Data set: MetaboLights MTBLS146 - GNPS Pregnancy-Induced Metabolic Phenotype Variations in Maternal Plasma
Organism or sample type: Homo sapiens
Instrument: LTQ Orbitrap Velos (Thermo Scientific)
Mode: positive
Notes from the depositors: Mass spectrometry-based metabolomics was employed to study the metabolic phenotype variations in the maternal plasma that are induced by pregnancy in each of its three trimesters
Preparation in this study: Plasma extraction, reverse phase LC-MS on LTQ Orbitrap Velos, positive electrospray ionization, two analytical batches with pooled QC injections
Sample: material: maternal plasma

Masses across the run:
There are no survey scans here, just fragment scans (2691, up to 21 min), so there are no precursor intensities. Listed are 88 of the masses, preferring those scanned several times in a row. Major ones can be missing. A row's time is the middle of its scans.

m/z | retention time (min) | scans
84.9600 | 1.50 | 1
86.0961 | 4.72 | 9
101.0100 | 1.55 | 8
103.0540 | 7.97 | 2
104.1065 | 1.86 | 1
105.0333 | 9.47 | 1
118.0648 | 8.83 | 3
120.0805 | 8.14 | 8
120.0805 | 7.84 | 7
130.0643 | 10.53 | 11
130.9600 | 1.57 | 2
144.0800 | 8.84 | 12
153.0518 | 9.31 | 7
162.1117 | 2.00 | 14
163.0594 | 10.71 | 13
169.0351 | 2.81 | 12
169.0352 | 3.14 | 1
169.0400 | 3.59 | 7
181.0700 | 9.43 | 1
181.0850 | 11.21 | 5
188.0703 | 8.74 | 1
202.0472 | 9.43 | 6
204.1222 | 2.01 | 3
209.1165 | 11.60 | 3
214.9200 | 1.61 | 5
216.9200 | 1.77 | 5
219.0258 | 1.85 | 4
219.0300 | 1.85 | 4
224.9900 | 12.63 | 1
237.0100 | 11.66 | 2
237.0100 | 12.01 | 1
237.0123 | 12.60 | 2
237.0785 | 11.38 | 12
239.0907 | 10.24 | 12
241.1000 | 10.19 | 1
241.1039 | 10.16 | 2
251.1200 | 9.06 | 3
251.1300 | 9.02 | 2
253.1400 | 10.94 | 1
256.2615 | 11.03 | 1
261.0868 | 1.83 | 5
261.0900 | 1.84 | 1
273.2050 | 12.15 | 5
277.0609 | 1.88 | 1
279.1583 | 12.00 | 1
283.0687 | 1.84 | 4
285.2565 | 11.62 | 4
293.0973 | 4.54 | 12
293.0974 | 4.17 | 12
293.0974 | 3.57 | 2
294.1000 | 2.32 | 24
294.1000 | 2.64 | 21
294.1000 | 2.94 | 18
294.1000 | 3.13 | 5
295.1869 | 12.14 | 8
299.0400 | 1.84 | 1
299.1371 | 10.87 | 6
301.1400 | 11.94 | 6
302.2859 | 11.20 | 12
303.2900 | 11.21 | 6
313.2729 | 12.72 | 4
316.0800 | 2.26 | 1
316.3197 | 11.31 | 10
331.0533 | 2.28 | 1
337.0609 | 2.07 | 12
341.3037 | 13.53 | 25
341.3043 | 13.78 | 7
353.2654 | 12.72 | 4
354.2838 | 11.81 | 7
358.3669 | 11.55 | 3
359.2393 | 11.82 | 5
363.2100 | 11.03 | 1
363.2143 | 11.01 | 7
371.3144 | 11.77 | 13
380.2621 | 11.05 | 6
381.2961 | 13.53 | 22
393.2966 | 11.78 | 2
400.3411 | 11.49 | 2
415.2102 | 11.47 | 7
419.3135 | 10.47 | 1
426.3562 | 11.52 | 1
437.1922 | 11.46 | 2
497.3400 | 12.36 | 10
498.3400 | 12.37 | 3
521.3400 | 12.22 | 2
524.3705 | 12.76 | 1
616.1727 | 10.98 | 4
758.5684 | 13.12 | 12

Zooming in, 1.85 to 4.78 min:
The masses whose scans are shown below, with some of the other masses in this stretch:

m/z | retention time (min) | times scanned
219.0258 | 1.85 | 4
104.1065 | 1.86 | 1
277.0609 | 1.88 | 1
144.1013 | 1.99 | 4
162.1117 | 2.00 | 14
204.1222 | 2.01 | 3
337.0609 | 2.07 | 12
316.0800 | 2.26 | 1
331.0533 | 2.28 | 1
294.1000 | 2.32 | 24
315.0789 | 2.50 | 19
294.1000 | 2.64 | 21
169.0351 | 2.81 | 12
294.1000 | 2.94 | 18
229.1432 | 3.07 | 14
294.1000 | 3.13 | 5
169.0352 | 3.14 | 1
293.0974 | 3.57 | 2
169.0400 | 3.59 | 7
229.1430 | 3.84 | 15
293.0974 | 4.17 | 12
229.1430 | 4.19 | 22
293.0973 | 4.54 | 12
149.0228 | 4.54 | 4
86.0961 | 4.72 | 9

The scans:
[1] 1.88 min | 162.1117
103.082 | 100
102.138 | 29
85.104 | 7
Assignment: Ion formula probably C7H16NO3+. This scan alone may not settle the call. Much of the strong signal is not assigned to this ion.

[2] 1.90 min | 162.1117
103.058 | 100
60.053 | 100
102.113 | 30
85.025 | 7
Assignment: Ion formula probably C7H16NO3+. This scan alone may not settle the call. Much of the strong signal is not assigned to this ion.

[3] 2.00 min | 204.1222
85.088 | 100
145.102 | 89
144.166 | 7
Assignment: Ion formula C9H18NO4+; adduct and structure open. This scan alone may not settle the call. Estimated probability 0.96.

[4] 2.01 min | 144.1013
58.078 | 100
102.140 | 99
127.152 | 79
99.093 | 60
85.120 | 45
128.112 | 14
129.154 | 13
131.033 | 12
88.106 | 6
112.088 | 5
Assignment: Ion formula probably C7H14NO2+. This scan alone may not settle the call. Much of the strong signal is not assigned to this ion.

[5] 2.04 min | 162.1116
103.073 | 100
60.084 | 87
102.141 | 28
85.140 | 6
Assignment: Ion formula probably C7H16NO3+. This scan alone may not settle the call. Much of the strong signal is not assigned to this ion.

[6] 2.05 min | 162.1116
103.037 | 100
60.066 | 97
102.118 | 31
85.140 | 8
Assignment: Ion formula probably C7H16NO3+. This scan alone may not settle the call. Much of the strong signal is not assigned to this ion.

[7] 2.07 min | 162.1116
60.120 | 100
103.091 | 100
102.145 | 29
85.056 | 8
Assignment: Ion formula probably C7H16NO3+. This scan alone may not settle the call. Much of the strong signal is not assigned to this ion.

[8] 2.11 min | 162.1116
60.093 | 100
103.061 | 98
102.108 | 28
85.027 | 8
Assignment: Ion formula probably C7H16NO3+. This scan alone may not settle the call. Much of the strong signal is not assigned to this ion.

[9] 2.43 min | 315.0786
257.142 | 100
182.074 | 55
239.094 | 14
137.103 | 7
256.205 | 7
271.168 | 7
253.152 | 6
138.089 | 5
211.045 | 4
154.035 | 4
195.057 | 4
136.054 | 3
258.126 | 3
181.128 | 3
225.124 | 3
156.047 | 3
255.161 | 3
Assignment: Ion formula probably C10H16N2NaO8+. This scan alone may not settle the call. Much of the strong signal is not assigned to this ion.

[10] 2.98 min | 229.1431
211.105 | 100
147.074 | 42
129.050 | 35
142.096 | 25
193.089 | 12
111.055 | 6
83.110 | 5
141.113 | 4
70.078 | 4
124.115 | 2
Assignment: Ion formula probably C12H21O4+. This scan alone may not settle the call. Much of the strong signal is not assigned to this ion.

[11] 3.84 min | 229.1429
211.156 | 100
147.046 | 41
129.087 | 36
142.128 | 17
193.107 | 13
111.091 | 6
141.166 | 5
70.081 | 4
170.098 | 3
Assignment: Ion formula probably C12H21O4+. This scan alone may not settle the call. Much of the strong signal is not assigned to this ion.

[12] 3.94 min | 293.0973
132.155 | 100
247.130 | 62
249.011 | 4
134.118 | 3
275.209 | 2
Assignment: Ion formula probably C10H17N2O8+. Another ion of the same compound would help confirm this. Much of the strong signal is not assigned to this ion.

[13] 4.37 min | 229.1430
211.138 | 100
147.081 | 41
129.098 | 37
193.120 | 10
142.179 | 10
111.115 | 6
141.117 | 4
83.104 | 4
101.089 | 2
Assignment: C12H21O4+; most likely C12H20O4 as [M+H]+. No structure assigned. Much of the strong signal is not assigned to this ion.

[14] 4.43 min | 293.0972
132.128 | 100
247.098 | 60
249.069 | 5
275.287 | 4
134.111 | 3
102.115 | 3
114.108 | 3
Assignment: Ion formula probably C10H17N2O8+. Another ion of the same compound would help confirm this. Much of the strong signal is not assigned to this ion.

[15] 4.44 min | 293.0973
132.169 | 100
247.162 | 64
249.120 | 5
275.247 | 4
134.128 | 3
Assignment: Ion formula probably C10H17N2O8+. Another ion of the same compound would help confirm this. Much of the strong signal is not assigned to this ion.

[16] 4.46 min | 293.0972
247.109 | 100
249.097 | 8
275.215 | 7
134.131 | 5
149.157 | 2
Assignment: Ion formula probably C10H17N2O8+. Another ion of the same compound would help confirm this. Much of the strong signal is not assigned to this ion.

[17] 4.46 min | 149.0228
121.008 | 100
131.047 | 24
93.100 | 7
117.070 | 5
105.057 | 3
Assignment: Ion formula probably C8H5O3+. This scan alone may not settle the call. Much of the strong signal is not assigned to this ion.

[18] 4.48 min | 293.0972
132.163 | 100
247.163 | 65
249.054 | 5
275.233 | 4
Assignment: Ion formula probably C10H17N2O8+. Another ion of the same compound would help confirm this. Much of the strong signal is not assigned to this ion.

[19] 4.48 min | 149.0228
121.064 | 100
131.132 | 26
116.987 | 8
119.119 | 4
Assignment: Ion formula probably C8H5O3+. This scan alone may not settle the call. Much of the strong signal is not assigned to this ion.

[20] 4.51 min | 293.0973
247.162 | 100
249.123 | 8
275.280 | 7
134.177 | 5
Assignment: Ion formula probably C10H17N2O8+. Another ion of the same compound would help confirm this. Much of the strong signal is not assigned to this ion.

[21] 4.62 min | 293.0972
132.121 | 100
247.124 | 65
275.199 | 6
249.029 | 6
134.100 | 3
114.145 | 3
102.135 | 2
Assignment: Ion formula probably C10H17N2O8+. Another ion of the same compound would help confirm this. Much of the strong signal is not assigned to this ion.

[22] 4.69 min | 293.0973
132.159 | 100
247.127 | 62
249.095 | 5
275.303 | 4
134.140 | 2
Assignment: Ion formula probably C10H17N2O8+. Another ion of the same compound would help confirm this. Much of the strong signal is not assigned to this ion.

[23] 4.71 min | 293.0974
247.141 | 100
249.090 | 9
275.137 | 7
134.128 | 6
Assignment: Ion formula probably C10H17N2O8+. Another ion of the same compound would help confirm this. Much of the strong signal is not assigned to this ion.

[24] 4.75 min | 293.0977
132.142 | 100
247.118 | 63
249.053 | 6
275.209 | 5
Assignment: Ion formula probably C10H17N2O8+. Another ion of the same compound would help confirm this. Much of the strong signal is not assigned to this ion.

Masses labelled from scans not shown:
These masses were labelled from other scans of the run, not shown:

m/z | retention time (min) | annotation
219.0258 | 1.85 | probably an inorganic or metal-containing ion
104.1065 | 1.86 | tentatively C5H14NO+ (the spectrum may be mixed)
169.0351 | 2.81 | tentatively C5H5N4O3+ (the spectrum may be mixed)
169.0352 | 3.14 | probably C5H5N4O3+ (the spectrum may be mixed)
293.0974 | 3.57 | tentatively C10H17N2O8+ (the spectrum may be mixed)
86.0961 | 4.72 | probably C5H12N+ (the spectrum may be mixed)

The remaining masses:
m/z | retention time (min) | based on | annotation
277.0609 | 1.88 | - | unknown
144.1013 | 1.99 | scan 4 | tentatively C7H14NO2+ (the spectrum may be mixed)
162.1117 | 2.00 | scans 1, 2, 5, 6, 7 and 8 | tentatively C7H16NO3+ (the spectrum may be mixed)
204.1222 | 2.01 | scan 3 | probably C9H18NO4+
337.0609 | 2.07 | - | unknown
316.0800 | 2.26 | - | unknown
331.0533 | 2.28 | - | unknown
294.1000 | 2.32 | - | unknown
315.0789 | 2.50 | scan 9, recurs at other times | tentatively C10H16N2NaO8+ (the spectrum may be mixed) (perhaps background, or a peak's tail)
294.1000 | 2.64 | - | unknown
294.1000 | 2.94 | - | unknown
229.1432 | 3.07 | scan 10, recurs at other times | tentatively C12H21O4+ (the spectrum may be mixed) (perhaps background, or a peak's tail)
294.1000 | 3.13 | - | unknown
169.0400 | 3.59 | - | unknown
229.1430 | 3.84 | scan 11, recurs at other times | tentatively C12H21O4+ (the spectrum may be mixed) (perhaps background, or a peak's tail)
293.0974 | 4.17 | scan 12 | tentatively C10H17N2O8+ (the spectrum may be mixed)
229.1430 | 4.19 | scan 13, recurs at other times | probably C12H20O4 [M+H]+ (the spectrum may be mixed) (perhaps background, or a peak's tail)
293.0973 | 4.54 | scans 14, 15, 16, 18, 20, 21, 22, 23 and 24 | tentatively C10H17N2O8+ (the spectrum may be mixed)
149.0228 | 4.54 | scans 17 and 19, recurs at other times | tentatively C8H5O3+ (the spectrum may be mixed) (perhaps background, or a peak's tail)